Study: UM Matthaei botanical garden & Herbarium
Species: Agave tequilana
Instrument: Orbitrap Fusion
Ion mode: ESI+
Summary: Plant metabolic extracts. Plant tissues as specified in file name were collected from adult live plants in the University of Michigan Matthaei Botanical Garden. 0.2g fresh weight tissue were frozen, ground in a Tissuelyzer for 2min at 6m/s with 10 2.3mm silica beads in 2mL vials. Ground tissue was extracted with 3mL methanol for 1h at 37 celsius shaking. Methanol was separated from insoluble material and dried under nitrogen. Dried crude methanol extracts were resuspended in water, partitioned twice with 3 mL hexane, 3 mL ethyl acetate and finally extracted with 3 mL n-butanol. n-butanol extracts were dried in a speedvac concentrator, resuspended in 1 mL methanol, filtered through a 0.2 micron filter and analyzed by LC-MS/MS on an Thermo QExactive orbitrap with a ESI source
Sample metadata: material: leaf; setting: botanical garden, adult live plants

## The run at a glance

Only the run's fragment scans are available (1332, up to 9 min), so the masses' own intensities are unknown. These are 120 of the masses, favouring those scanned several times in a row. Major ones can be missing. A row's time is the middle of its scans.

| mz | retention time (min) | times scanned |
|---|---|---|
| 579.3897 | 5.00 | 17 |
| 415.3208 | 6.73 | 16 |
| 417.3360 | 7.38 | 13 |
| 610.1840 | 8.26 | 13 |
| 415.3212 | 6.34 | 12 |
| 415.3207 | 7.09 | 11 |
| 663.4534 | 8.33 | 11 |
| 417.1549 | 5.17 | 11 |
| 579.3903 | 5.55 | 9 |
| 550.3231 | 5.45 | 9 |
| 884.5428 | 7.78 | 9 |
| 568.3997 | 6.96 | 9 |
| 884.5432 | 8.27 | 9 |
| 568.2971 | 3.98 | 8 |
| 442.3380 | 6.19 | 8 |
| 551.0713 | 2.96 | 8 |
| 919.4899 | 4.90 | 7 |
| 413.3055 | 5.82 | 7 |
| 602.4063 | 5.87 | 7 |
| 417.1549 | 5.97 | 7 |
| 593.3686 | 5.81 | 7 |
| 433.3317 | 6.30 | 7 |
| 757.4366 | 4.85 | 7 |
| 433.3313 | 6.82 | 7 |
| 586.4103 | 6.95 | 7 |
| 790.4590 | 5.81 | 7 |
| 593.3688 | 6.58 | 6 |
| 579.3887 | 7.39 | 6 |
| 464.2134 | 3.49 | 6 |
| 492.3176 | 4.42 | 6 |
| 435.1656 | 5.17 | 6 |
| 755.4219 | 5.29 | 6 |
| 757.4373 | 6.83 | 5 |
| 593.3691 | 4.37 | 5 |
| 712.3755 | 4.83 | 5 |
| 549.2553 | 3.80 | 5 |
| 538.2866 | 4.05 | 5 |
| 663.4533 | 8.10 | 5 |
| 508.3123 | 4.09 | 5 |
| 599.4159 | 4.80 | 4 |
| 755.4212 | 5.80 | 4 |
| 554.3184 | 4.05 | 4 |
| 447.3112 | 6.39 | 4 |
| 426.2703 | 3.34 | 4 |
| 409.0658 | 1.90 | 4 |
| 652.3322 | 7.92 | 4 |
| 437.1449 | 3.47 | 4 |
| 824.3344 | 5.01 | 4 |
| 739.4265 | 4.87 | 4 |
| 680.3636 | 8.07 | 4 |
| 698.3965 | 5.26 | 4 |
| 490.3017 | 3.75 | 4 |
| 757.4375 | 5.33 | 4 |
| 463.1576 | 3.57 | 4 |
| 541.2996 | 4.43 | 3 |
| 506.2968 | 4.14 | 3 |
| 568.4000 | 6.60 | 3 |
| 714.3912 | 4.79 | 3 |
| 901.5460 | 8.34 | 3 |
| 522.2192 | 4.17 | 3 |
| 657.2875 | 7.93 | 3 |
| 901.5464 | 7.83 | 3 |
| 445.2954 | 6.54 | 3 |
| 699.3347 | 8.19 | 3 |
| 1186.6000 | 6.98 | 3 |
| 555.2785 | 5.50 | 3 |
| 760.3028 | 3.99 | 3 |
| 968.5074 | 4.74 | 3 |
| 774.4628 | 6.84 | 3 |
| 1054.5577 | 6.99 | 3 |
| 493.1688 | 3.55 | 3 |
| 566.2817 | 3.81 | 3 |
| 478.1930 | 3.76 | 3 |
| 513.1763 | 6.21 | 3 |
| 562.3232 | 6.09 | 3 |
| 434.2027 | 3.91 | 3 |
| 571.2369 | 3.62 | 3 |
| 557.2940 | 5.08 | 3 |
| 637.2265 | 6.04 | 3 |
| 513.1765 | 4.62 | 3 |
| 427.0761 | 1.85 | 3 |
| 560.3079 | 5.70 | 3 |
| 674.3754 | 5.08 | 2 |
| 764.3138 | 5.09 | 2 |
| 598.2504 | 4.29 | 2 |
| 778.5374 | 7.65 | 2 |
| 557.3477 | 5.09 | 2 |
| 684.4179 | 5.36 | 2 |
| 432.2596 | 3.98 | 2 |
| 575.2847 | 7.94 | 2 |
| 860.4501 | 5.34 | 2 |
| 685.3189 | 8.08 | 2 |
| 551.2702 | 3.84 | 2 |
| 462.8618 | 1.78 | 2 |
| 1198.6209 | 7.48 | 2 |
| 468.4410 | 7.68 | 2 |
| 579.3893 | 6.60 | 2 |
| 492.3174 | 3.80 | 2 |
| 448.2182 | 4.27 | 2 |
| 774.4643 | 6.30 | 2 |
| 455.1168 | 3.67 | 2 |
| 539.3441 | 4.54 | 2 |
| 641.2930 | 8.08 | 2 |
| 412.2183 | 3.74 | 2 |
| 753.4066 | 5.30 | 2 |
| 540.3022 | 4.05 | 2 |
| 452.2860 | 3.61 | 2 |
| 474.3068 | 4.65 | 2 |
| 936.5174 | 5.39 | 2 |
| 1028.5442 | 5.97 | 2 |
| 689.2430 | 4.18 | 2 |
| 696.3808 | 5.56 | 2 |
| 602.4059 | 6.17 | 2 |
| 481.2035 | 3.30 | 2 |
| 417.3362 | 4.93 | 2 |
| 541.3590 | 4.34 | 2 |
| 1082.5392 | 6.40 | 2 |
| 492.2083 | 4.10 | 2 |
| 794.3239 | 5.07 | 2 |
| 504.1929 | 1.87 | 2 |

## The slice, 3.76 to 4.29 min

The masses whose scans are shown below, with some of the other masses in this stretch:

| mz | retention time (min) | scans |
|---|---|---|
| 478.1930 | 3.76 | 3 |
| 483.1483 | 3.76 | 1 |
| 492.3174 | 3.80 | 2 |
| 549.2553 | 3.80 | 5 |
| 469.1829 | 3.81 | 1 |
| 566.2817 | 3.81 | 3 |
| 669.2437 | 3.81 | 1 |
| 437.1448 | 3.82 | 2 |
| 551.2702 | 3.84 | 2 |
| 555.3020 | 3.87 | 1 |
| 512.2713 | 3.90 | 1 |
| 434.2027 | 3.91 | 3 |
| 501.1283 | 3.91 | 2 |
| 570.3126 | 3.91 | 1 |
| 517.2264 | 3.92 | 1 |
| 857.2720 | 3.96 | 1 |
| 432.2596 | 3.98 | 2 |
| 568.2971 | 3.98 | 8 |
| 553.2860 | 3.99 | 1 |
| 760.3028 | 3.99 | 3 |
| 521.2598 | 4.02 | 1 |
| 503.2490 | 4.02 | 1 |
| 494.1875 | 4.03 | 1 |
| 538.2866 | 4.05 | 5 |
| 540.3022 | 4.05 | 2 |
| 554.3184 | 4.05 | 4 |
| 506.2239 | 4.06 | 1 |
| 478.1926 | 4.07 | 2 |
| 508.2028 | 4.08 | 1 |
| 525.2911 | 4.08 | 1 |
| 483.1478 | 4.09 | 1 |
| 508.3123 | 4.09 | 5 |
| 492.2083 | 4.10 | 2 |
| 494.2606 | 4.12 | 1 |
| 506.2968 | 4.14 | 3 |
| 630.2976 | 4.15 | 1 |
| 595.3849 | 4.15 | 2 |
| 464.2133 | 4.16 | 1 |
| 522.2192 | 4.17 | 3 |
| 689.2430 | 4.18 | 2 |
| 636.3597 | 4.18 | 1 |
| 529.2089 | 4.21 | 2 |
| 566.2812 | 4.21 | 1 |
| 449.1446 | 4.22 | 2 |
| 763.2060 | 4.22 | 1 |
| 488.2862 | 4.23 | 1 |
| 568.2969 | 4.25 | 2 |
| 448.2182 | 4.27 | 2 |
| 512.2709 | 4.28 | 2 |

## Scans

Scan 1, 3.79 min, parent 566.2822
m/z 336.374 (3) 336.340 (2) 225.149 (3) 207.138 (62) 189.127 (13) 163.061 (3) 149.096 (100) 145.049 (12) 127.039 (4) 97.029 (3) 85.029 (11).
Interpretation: C25H44NO13+; most likely C25H40O13 as [M+NH4]+. No structure assigned. (p = 0.98).
Assigned peaks: 207.138 = C13H19O2+; 189.127 = C13H17O+; 149.096 = C10H13O+; 145.049 = C6H9O4+; 127.039 = C6H7O3+; 85.029 = C4H5O2+

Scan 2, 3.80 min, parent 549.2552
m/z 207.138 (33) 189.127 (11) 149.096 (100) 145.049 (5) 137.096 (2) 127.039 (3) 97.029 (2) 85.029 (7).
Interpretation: Composition C25H41O13+; not identified further. Another ion of the same compound would help confirm this. (p = 0.97).
Assigned peaks: 207.138 = C13H19O2+; 189.127 = C13H17O+; 149.096 = C10H13O+; 145.049 = C6H9O4+; 85.029 = C4H5O2+

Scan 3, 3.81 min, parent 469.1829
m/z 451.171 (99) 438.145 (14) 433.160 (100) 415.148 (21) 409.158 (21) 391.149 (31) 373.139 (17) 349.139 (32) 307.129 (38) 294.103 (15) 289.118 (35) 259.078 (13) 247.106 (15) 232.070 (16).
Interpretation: Precursor loses H2O to 451.171, 2 H2O to 433.160, C6H10O5 to 307.129.

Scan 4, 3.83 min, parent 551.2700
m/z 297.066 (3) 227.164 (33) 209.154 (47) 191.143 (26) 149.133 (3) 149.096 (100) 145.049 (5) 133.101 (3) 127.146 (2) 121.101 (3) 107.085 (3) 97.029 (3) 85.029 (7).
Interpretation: Best ion formula, uncertain: C25H43O13+. A better scan would help confirm this. (p = 0.85).
Assigned peaks: 227.164 = C13H23O3+; 209.154 = C13H21O2+; 191.143 = C13H19O+; 149.096 = C10H13O+; 145.049 = C6H9O4+; 85.029 = C4H5O2+

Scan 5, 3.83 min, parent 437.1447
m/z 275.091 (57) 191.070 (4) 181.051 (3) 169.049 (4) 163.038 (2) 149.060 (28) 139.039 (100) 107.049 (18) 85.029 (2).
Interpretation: OCC1OC(Oc2cc(O)c3c(c2)OC(c2ccc(O)cc2)C(O)C3)C(O)C(O)C1O or a close isomer (C21H24O10, [M+H]+). (p = 0.94). Class: Flavonoids.
Possible structures for C21H24O10 [M+H]+ (probability): OCC1OC(Oc2cc(O)c3c(c2)OC(c2ccc(O)cc2)C(O)C3)C(O)C(O)C1O: 0.39; epiafzelechin 3-o-beta-d-allopyranoside, OCC1OC(OC2Cc3c(O)cc(O)cc3OC2c2ccc(O)cc2)C(O)C(O)C1O: 0.07; OCC1OC(Oc2cc(O)cc3c2CC(O)C(c2ccc(O)cc2)O3)C(O)C(O)C1O: 0.04; OCC1OC(Oc2ccc(C3Oc4cc(O)cc(O)c4CC3O)cc2)C(O)C(O)C1O: 0.04; other: 0.46
Assigned peaks: 275.091 = C15H15O5+; 149.060 = C9H9O2+; 139.039 = C7H7O3+; 107.049 = C7H7O+

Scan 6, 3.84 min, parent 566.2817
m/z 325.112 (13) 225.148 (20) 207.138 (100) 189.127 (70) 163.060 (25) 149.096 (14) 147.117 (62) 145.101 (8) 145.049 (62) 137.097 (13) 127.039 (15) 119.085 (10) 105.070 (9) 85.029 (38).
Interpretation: C25H44NO13+; most likely C25H40O13 as [M+NH4]+. No structure assigned. (p = 0.99). Class: Prenol lipids.
Possible structures for C25H40O13 [M+NH4]+ (probability): CC(=O)C=CC1=C(C)C(OC2OC(CO)C(OC3OC(CO)C(O)C(O)C3O)C(O)C2O)C(O)CC1(C)C (in silico): 0.04; CC(=O)C=CC1=C(C)C(OC2OC(COC3OC(CO)C(O)C(O)C3O)C(O)C(O)C2O)C(O)CC1(C)C (in silico): 0.03; CC(=O)C=CC1=C(C)C(OC2OC(CO)C(O)C(O)C2OC2OC(CO)C(O)C(O)C2O)C(O)CC1(C)C (in silico): 0.03; CC(=O)C=C=C1C(C)(C)CC(O)CC1(C)OC1OC(COC2OC(CO)C(O)C(O)C2O)C(O)C(O)C1O (in silico): 0.03; other: 0.87
Assigned peaks: 325.112 = C12H21O10+; 225.148 = C13H21O3+; 207.138 = C13H19O2+; 189.127 = C13H17O+; 163.060 = C6H11O5+; 149.096 = C10H13O+; 147.117 = C11H15+; 145.101 = C11H13+; 145.049 = C6H9O4+; 137.097 = C9H13O+; 127.039 = C6H7O3+; 119.085 = C9H11+; 105.070 = C8H9+; 85.029 = C4H5O2+

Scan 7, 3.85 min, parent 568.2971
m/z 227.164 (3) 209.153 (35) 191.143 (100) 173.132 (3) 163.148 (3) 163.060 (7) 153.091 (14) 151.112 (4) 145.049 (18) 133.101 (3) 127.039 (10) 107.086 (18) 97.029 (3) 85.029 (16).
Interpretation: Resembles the [M+NH4]+ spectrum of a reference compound (CC(C=CC1(O)C(C)CC(=O)CC1(C)C)OC1OC(COC2OCC(O)C(O)C2O)C(O)C(O)C1O, m/z 538.2858); the precursor differs by +CH2O. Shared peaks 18, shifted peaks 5. So [M+NH4]+ of C25H42O13. The link is tentative.
Assigned peaks: 209.153 = C13H21O2+; 191.143 = C13H19O+; 173.132 = C13H17+; 163.148 = C12H19+; 163.060 = C6H11O5+; 153.091 = C9H13O2+; 151.112 = C10H15O+; 145.049 = C6H9O4+; 133.101 = C10H13+; 127.039 = C6H7O3+; 107.086 = C8H11+; 97.029 = C5H5O2+; 85.029 = C4H5O2+

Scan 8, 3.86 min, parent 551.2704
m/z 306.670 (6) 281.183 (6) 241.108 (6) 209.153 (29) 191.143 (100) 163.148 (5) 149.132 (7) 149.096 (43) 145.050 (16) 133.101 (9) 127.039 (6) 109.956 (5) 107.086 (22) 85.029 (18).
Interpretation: C25H43O13+; most likely C25H42O13 as [M+H]+. No structure assigned. (p = 0.76).
Assigned peaks: 209.153 = C13H21O2+; 191.143 = C13H19O+; 163.148 = C12H19+; 149.132 = C11H17+; 149.096 = C10H13O+; 145.050 = C6H9O4+; 133.101 = C10H13+; 127.039 = C6H7O3+; 107.086 = C8H11+; 85.029 = C4H5O2+

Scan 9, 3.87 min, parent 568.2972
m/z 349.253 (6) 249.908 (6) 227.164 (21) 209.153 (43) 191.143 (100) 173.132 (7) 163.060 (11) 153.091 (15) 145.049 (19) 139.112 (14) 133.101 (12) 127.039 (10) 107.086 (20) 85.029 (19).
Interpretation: C25H46NO13+; most likely C25H42O13 as [M+NH4]+. No structure assigned. (p = 0.94).
Assigned peaks: 227.164 = C13H23O3+; 209.153 = C13H21O2+; 191.143 = C13H19O+; 173.132 = C13H17+; 163.060 = C6H11O5+; 153.091 = C9H13O2+; 145.049 = C6H9O4+; 139.112 = C9H15O+; 133.101 = C10H13+; 127.039 = C6H7O3+; 107.086 = C8H11+; 85.029 = C4H5O2+

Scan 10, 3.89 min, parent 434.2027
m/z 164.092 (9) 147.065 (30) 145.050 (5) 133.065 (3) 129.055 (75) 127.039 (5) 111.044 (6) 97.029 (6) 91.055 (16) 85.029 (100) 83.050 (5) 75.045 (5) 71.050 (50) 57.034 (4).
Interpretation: C19H32NO10+; most likely C19H28O10 as [M+NH4]+. No structure assigned. (p = 1.00). Class: Organooxygen compounds.
Possible structures for C19H28O10 [M+NH4]+ (probability): hydrangeifolin I, CC1OC(OCC2OC(OCc3ccccc3)C(O)C(O)C2O)C(O)C(O)C1O: 0.15; CC1OC(OC2C(OCc3ccccc3)OC(CO)C(O)C2O)C(O)C(O)C1O: 0.12; other: 0.73
Assigned peaks: 164.092 = C6H14NO4+; 147.065 = C6H11O4+; 145.050 = C6H9O4+; 129.055 = C6H9O3+; 127.039 = C6H7O3+; 111.044 = C6H7O2+; 97.029 = C5H5O2+; 91.055 = C7H7+; 85.029 = C4H5O2+; 83.050 = C5H7O+; 75.045 = C3H7O2+; 71.050 = C4H7O+; 57.034 = C3H5O+

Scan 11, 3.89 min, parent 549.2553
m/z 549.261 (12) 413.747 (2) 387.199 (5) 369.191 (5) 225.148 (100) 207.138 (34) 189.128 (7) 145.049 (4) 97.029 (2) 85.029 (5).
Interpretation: C25H41O13+; most likely C25H40O13 as [M+H]+. No structure assigned. (p = 0.93).
Assigned peaks: 369.191 = C19H29O7+; 225.148 = C13H21O3+; 207.138 = C13H19O2+; 189.128 = C13H17O+; 85.029 = C4H5O2+

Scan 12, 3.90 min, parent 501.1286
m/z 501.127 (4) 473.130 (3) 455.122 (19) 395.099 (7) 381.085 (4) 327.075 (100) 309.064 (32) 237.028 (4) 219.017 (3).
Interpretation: Precursor loses CH2O2 to 455.122. Ranked ion formulas (unconfirmed): C19H25N4O10S+, score 0.13.

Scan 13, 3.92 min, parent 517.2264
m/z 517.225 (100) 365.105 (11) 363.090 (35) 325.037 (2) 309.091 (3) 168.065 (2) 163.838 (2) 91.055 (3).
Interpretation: Best ion formula, uncertain: C22H38NaO12+. (p = 0.86).
Assigned peaks: 517.225 = C22H38NaO12+ precursor; 365.105 = C12H22NaO11+; 363.090 = C12H20NaO11+; 325.037 = C8H14NaO12+; 91.055 = C7H7+

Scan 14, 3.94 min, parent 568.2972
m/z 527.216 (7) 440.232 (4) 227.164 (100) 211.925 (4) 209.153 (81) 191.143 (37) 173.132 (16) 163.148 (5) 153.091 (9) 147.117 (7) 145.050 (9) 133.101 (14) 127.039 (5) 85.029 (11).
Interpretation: C25H46NO13+; most likely C25H42O13 as [M+NH4]+. No structure assigned. (p = 0.98).
Assigned peaks: 227.164 = C13H23O3+; 209.153 = C13H21O2+; 191.143 = C13H19O+; 173.132 = C13H17+; 163.148 = C12H19+; 153.091 = C9H13O2+; 147.117 = C11H15+; 145.050 = C6H9O4+; 133.101 = C10H13+; 127.039 = C6H7O3+; 85.029 = C4H5O2+

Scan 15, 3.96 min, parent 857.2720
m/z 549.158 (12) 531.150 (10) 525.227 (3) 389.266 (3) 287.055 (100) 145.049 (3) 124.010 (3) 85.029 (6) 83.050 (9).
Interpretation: C38H49O22+; most likely C38H48O22 as [M+H]+. No structure assigned. (p = 0.78). Class: Flavonoids.
Assigned peaks: 531.150 = C26H27O12+; 287.055 = C15H11O6+; 85.029 = C4H5O2+; 83.050 = C5H7O+

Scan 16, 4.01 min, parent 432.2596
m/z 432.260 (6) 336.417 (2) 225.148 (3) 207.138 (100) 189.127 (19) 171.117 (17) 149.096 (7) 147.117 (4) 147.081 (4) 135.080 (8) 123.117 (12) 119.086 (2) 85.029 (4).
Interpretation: C21H38NO8+; most likely C21H34O8 as [M+NH4]+. No structure assigned. (p = 0.74).
Assigned peaks: 432.260 = C21H38NO8+ precursor; 207.138 = C13H19O2+; 189.127 = C13H17O+; 171.117 = C13H15+; 149.096 = C10H13O+; 147.117 = C11H15+; 135.080 = C9H11O+; 123.117 = C9H15+; 85.029 = C4H5O2+

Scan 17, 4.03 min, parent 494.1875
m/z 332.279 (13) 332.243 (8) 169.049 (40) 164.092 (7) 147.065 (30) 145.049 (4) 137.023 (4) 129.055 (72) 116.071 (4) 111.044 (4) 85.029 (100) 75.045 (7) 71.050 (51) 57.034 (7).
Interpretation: Tentatively COc1cc(C(=O)O)ccc1OC1OC(CO)C(O)C(O)C1OC1OC(C)C(O)C(O)C1O or a related isomer (C20H28O13, [M+NH4]+). (p = 0.52). Class: Tannins.
Assigned peaks: 169.049 = C8H9O4+; 164.092 = C6H14NO4+; 147.065 = C6H11O4+; 145.049 = C6H9O4+; 137.023 = C7H5O3+; 129.055 = C6H9O3+; 111.044 = C6H7O2+; 85.029 = C4H5O2+; 75.045 = C3H7O2+; 71.050 = C4H7O+; 57.034 = C3H5O+

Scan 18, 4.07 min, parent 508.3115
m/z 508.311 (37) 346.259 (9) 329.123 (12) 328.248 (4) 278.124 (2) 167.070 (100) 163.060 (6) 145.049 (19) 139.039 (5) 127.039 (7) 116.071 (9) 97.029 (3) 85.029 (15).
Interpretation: Composition C24H46NO10+; not identified further. (p = 0.97). Class: Fatty Acyls. A better scan would help confirm this.
Assigned peaks: 508.311 = C24H46NO10+ precursor; 346.259 = C18H36NO5+; 328.248 = C18H34NO4+; 167.070 = C9H11O3+; 163.060 = C6H11O5+; 145.049 = C6H9O4+; 139.039 = C7H7O3+; 127.039 = C6H7O3+; 116.071 = C5H10NO2+; 85.029 = C4H5O2+

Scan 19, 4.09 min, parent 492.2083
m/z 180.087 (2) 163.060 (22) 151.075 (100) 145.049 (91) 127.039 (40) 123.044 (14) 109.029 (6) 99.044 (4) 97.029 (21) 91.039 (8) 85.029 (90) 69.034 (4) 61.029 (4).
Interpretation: Likely C=CCc1ccc(OC2OC(COC3OC(CO)C(O)C(O)C3O)C(O)C(O)C2O)c(O)c1 or a close isomer (C21H30O12, [M+NH4]+). (p = 0.82). Class: Organooxygen compounds.
Assigned peaks: 163.060 = C6H11O5+; 151.075 = C9H11O2+; 145.049 = C6H9O4+; 127.039 = C6H7O3+; 123.044 = C7H7O2+; 109.029 = C6H5O2+; 97.029 = C5H5O2+; 91.039 = C3H7O3+; 85.029 = C4H5O2+; 69.034 = C4H5O+

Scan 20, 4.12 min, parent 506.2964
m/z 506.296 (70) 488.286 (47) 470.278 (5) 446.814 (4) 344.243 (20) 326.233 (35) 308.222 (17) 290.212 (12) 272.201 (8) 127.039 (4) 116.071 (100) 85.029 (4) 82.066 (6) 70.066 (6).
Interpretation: Composition C24H44NO10+; not identified further. (p = 0.94).
Assigned peaks: 506.296 = C24H44NO10+ precursor; 488.286 = C24H42NO9+; 344.243 = C18H34NO5+; 326.233 = C18H32NO4+; 308.222 = C18H30NO3+; 272.201 = C18H26NO+; 127.039 = C6H7O3+; 116.071 = C5H10NO2+; 82.066 = C5H8N+; 70.066 = C4H8N+

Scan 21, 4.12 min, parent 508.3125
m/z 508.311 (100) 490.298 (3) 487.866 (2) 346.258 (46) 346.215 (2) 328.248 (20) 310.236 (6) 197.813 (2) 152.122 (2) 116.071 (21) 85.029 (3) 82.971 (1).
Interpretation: Composition C24H46NO10+; not identified further. (p = 1.00). Class: Fatty Acyls.
Assigned peaks: 508.311 = C24H46NO10+ precursor; 346.258 = C18H36NO5+; 328.248 = C18H34NO4+; 116.071 = C5H10NO2+; 85.029 = C4H5O2+

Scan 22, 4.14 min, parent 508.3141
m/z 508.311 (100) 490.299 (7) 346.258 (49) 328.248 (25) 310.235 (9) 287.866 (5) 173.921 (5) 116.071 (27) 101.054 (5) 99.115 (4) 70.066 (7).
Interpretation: Composition C24H46NO10+; not identified further. (p = 1.00). Class: Fatty Acyls.
Assigned peaks: 508.311 = C24H46NO10+ precursor; 346.258 = C18H36NO5+; 328.248 = C18H34NO4+; 116.071 = C5H10NO2+; 70.066 = C4H8N+

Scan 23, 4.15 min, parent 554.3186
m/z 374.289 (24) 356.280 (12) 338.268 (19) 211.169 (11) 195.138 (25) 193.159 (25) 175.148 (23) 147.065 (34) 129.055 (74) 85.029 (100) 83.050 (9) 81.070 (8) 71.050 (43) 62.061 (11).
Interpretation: Composition C25H48NO12+; not identified further. (p = 0.93).
Assigned peaks: 374.289 = C20H40NO5+; 356.280 = C20H38NO4+; 338.268 = C20H36NO3+; 211.169 = C13H23O2+; 195.138 = C12H19O2+; 193.159 = C13H21O+; 175.148 = C13H19+; 147.065 = C6H11O4+; 129.055 = C6H9O3+; 85.029 = C4H5O2+; 83.050 = C5H7O+; 81.070 = C6H9+; 71.050 = C4H7O+

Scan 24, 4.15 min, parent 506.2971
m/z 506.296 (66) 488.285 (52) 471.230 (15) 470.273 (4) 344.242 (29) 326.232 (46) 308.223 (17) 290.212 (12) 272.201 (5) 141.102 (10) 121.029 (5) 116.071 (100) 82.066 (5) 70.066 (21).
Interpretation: C24H44NO10+; most likely C24H43NO10 as [M+H]+. No structure assigned. (p = 0.86).
Assigned peaks: 506.296 = C24H44NO10+ precursor; 488.285 = C24H42NO9+; 470.273 = C24H40NO8+; 326.232 = C18H32NO4+; 308.223 = C18H30NO3+; 272.201 = C18H26NO+; 121.029 = C7H5O2+; 116.071 = C5H10NO2+; 82.066 = C5H8N+; 70.066 = C4H8N+

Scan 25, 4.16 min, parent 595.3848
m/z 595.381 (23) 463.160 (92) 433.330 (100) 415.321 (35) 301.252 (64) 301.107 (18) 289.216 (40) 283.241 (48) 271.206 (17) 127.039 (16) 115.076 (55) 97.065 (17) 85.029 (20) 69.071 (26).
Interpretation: C33H55O9+; most likely C33H54O9 as [M+H]+. No structure assigned. (p = 0.93).
Assigned peaks: 595.381 = C33H55O9+ precursor; 433.330 = C27H45O4+; 415.321 = C27H43O3+; 301.252 = C21H33O+; 301.107 = C17H17O5+; 289.216 = C19H29O2+; 271.206 = C19H27O+; 127.039 = C6H7O3+; 115.076 = C6H11O2+; 97.065 = C6H9O+; 85.029 = C4H5O2+; 69.071 = C5H9+

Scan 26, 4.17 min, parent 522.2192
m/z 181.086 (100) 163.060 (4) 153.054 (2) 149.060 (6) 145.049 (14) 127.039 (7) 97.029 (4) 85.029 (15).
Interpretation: Tentatively C=CCc1cc(OC)c(OC2OC(CO)C(O)C(O)C2O)c(OC2OC(CO)C(O)C(O)C2O)c1 or a related isomer (C22H32O13, [M+NH4]+). (p = 0.51). Class: Organooxygen compounds.
Assigned peaks: 181.086 = C10H13O3+; 149.060 = C9H9O2+; 145.049 = C6H9O4+; 127.039 = C6H7O3+; 85.029 = C4H5O2+

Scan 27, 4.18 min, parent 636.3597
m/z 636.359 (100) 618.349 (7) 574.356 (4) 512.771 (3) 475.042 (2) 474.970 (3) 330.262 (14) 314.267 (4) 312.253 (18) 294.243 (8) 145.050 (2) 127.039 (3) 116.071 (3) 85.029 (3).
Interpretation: Tentatively the lipid Hex2Cer 18:2;O2 (C30H53NO13, [M+H]+). (p = 0.62).
Assigned peaks: 636.359 = C30H54NO13+ precursor; 618.349 = C30H52NO12+; 312.253 = C18H34NO3+; 294.243 = C18H32NO2+; 145.050 = C6H9O4+; 127.039 = C6H7O3+; 116.071 = C5H10NO2+; 85.029 = C4H5O2+

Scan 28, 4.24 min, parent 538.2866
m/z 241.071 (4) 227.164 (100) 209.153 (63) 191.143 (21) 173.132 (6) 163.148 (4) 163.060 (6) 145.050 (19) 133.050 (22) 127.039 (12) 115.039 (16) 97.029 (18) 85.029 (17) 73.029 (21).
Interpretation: C24H44NO12+; most likely C24H40O12 as [M+NH4]+. No structure assigned. (p = 0.98).
Assigned peaks: 241.071 = C11H13O6+; 227.164 = C13H23O3+; 209.153 = C13H21O2+; 191.143 = C13H19O+; 173.132 = C13H17+; 163.148 = C12H19+; 163.060 = C6H11O5+; 145.050 = C6H9O4+; 133.050 = C5H9O4+; 127.039 = C6H7O3+; 115.039 = C5H7O3+; 97.029 = C5H5O2+; 85.029 = C4H5O2+; 73.029 = C3H5O2+

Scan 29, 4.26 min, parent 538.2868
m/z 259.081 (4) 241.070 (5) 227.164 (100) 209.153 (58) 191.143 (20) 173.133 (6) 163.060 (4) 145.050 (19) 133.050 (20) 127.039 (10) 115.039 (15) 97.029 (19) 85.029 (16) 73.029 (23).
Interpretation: C24H44NO12+; most likely C24H40O12 as [M+NH4]+. No structure assigned. (p = 0.98).
Assigned peaks: 259.081 = C11H15O7+; 241.070 = C11H13O6+; 227.164 = C13H23O3+; 209.153 = C13H21O2+; 191.143 = C13H19O+; 173.133 = C13H17+; 163.060 = C6H11O5+; 145.050 = C6H9O4+; 133.050 = C5H9O4+; 127.039 = C6H7O3+; 115.039 = C5H7O3+; 97.029 = C5H5O2+; 85.029 = C4H5O2+; 73.029 = C3H5O2+

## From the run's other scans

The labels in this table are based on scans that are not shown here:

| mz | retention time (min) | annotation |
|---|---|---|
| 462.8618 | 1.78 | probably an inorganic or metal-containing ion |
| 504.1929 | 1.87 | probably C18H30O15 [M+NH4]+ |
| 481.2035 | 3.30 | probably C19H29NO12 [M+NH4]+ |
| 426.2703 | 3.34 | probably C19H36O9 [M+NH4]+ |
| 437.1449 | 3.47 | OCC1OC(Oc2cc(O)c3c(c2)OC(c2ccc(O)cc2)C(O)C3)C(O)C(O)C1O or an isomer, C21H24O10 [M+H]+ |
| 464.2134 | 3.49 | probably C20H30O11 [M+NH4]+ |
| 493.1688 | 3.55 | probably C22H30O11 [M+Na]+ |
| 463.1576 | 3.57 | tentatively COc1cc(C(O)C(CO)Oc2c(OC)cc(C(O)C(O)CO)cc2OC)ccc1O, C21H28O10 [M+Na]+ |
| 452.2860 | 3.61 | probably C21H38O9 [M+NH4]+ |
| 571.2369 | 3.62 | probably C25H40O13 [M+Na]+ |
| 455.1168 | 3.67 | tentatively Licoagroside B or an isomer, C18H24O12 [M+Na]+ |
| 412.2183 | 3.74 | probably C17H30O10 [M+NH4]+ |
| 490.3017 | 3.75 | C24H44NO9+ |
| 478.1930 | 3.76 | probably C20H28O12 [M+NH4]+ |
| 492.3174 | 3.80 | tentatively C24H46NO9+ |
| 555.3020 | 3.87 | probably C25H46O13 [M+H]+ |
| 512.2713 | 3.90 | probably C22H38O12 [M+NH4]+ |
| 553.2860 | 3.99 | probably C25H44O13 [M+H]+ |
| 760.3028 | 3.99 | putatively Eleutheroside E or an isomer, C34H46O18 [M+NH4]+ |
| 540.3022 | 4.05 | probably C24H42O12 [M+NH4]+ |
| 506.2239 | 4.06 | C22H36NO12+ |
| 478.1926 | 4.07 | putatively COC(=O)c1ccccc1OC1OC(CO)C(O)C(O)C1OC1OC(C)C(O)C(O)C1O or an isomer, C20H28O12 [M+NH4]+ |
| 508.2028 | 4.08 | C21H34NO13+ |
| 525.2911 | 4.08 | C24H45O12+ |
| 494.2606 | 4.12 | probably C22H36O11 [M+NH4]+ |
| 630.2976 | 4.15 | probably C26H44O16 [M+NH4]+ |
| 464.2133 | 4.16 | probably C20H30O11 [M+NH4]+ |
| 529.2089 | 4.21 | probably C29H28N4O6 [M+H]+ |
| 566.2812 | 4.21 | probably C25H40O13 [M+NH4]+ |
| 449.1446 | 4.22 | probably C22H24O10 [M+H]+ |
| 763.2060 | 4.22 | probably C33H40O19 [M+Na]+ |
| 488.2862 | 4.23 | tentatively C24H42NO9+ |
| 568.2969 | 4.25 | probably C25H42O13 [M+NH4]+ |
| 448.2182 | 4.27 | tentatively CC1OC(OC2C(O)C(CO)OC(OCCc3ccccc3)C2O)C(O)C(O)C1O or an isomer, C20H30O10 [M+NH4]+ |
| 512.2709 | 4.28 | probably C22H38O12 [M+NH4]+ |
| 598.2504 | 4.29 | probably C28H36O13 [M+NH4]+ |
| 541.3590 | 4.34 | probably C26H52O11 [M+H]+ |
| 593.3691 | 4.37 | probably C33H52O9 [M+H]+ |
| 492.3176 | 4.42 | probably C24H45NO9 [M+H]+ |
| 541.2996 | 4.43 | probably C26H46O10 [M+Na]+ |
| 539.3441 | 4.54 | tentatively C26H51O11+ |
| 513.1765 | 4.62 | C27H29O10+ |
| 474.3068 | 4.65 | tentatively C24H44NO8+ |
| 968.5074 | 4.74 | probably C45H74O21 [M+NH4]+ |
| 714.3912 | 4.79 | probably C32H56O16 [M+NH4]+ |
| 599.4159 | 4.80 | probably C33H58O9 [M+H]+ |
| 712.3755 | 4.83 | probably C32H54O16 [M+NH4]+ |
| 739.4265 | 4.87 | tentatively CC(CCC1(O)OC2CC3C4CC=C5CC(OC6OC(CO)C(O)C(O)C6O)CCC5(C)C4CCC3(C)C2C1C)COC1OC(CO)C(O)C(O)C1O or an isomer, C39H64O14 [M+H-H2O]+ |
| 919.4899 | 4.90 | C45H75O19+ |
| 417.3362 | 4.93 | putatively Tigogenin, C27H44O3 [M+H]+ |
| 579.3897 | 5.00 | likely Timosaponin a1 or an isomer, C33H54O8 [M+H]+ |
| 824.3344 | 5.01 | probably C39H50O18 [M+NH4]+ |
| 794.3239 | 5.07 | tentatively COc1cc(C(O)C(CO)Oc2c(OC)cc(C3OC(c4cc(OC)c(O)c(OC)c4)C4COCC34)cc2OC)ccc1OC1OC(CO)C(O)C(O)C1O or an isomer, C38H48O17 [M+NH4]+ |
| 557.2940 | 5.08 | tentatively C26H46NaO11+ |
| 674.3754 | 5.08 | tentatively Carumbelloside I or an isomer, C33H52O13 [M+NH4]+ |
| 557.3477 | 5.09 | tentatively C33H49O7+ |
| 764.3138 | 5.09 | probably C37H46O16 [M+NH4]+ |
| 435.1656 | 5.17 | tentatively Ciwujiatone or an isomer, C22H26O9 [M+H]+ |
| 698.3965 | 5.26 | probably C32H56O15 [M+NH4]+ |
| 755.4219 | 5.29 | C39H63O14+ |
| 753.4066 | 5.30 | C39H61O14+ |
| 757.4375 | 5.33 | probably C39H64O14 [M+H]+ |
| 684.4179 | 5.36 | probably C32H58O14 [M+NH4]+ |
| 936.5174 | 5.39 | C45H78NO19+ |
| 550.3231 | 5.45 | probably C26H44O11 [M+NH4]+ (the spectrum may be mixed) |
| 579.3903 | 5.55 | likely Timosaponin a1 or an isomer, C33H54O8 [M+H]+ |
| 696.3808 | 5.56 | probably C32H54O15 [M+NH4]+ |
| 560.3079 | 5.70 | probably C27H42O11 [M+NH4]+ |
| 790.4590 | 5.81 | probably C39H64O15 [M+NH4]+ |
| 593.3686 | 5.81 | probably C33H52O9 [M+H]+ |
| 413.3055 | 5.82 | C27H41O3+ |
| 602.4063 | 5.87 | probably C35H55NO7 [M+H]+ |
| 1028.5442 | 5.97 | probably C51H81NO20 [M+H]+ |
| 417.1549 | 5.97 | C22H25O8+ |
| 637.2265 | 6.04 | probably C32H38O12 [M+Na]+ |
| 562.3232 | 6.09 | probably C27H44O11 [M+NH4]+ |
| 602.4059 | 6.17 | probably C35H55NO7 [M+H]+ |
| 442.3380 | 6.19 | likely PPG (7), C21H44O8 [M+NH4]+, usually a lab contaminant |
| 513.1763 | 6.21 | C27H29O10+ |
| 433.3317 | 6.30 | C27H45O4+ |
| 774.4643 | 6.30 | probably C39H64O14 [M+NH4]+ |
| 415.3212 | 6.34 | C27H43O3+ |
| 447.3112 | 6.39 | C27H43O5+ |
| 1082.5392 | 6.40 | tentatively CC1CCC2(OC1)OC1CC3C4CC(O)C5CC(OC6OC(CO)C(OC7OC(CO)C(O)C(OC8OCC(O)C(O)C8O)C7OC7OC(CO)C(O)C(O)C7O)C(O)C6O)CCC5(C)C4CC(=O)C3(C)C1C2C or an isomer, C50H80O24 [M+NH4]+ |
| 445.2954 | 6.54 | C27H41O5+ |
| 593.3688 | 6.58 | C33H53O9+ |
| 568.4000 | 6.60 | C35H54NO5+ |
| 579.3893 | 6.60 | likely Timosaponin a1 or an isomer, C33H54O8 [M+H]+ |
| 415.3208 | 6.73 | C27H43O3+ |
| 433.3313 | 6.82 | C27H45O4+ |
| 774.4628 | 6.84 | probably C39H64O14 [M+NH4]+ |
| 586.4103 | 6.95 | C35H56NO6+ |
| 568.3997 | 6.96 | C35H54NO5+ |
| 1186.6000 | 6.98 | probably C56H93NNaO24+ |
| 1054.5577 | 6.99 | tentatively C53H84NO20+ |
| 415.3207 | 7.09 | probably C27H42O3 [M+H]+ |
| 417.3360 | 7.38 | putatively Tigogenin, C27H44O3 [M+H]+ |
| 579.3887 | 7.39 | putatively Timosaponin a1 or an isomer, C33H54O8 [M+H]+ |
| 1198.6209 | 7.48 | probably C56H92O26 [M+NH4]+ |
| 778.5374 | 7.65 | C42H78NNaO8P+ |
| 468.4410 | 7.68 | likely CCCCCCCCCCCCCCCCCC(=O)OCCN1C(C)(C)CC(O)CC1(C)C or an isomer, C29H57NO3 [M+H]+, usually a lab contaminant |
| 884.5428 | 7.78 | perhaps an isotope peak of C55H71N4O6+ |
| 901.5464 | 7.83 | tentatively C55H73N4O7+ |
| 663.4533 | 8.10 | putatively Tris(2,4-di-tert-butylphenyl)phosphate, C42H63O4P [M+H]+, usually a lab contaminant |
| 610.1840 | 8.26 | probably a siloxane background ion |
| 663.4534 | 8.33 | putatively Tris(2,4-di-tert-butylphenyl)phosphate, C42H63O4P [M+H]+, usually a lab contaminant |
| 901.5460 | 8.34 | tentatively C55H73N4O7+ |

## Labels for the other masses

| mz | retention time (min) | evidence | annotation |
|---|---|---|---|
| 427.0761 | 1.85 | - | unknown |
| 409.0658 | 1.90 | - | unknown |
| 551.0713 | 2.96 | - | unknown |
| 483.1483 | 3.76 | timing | probably [M+Na]+ of the molecule that gives 478.1930 (C20H28O12) |
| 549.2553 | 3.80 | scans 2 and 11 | probably C25H40O13 [M+H]+ |
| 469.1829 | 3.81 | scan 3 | unknown |
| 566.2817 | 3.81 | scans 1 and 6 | probably C25H40O13 [M+NH4]+ |
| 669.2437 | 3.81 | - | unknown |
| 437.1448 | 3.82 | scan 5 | OCC1OC(Oc2cc(O)c3c(c2)OC(c2ccc(O)cc2)C(O)C3)C(O)C(O)C1O or an isomer, C21H24O10 [M+H]+ |
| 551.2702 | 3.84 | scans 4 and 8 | probably C25H42O13 [M+H]+ |
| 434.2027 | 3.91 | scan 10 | probably C19H28O10 [M+NH4]+ |
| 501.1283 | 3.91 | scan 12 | unknown |
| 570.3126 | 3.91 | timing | probably [M+NH4]+ of the molecule that gives 553.2860 (C25H44O13) |
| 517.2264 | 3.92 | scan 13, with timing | probably [M+Na]+ of the molecule that gives 512.2713 (C22H38O12) |
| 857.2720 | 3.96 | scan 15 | probably C38H48O22 [M+H]+ |
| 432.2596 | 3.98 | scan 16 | probably C21H34O8 [M+NH4]+ |
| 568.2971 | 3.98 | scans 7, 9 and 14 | probably C25H42O13 [M+NH4]+ |
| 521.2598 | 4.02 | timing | probably [M+H]+ of the molecule that gives 538.2866 (C24H40O12) |
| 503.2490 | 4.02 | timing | probably [M+H-H2O]+ of the molecule that gives 538.2866 (C24H40O12) |
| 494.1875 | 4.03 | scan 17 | tentatively COc1cc(C(=O)O)ccc1OC1OC(CO)C(O)C(O)C1OC1OC(C)C(O)C(O)C1O or an isomer, C20H28O13 [M+NH4]+ |
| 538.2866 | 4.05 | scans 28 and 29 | probably C24H40O12 [M+NH4]+ |
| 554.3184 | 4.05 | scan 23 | C25H48NO12+ |
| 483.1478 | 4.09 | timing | probably [M+Na]+ of the molecule that gives 478.1926 (C20H28O12) |
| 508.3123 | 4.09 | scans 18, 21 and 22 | probably C24H46NO10+ |
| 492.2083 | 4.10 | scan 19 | likely C=CCc1ccc(OC2OC(COC3OC(CO)C(O)C(O)C3O)C(O)C(O)C2O)c(O)c1 or an isomer, C21H30O12 [M+NH4]+ |
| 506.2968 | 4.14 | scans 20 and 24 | probably C24H43NO10 [M+H]+ |
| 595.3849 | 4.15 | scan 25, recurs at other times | probably C33H54O9 [M+H]+ (perhaps background, or a peak's tail) |
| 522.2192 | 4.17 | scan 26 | tentatively C=CCc1cc(OC)c(OC2OC(CO)C(O)C(O)C2O)c(OC2OC(CO)C(O)C(O)C2O)c1 or an isomer, C22H32O13 [M+NH4]+ |
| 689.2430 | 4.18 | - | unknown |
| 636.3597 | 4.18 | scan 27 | tentatively Hex2Cer 18:2;O2, C30H53NO13 [M+H]+ |
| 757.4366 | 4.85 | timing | probably [M+H]+ of the molecule that gives 739.4265 (C39H64O14) |
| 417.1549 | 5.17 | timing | probably [M+H-H2O]+ of the molecule that gives 435.1656 (tentatively Ciwujiatone or an isomer) |
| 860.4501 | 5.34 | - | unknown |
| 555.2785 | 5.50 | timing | probably [M+Na]+ of the molecule that gives 550.3231 (C26H44O11) |
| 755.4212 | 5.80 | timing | probably [M+H-H2O]+ of the molecule that gives 790.4590 (C39H64O15) |
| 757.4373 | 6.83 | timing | probably [M+H]+ of the molecule that gives 774.4628 (C39H64O14) |
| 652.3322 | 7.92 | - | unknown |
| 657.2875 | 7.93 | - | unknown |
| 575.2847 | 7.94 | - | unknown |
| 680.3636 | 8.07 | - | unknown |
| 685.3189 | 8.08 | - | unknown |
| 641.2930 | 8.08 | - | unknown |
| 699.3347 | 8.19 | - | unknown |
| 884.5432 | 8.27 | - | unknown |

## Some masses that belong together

- At 3.76 min, 2 masses probably come from one molecule, C20H28O12: 478.1930 [M+NH4]+ and 483.1483 [M+Na]+.
- At 3.90 min, 2 masses probably come from one molecule, C22H38O12: 512.2713 [M+NH4]+ and 517.2264 [M+Na]+.
- At 3.99 min, 2 masses probably come from one molecule, C25H44O13: 553.2860 [M+H]+ and 570.3126 [M+NH4]+.
- At 4.05 min, 3 masses probably come from one molecule, C24H40O12: 538.2866 [M+NH4]+, 521.2598 [M+H]+ and 503.2490 [M+H-H2O]+.
- At 4.07 min, 2 masses probably come from one molecule, putatively COC(=O)c1ccccc1OC1OC(CO)C(O)C(O)C1OC1OC(C)C(O)C(O)C1O or an isomer (C20H28O12): 478.1926 [M+NH4]+ and 483.1478 [M+Na]+.
- At 4.87 min, 2 masses probably come from one molecule, tentatively CC(CCC1(O)OC2CC3C4CC=C5CC(OC6OC(CO)C(O)C(O)C6O)CCC5(C)C4CCC3(C)C2C1C)COC1OC(CO)C(O)C(O)C1O or an isomer (C39H64O14): 739.4265 [M+H-H2O]+ and 757.4366 [M+H]+.
- At 5.17 min, 2 masses probably come from one molecule, tentatively Ciwujiatone or an isomer (C22H26O9): 435.1656 [M+H]+ and 417.1549 [M+H-H2O]+.
- At 5.45 min, 2 masses probably come from one molecule, C26H44O11: 550.3231 [M+NH4]+ and 555.2785 [M+Na]+.
- At 5.81 min, 2 masses probably come from one molecule, C39H64O15: 790.4590 [M+NH4]+ and 755.4212 [M+H-H2O]+.
- At 6.84 min, 2 masses probably come from one molecule, C39H64O14: 774.4628 [M+NH4]+ and 757.4373 [M+H]+.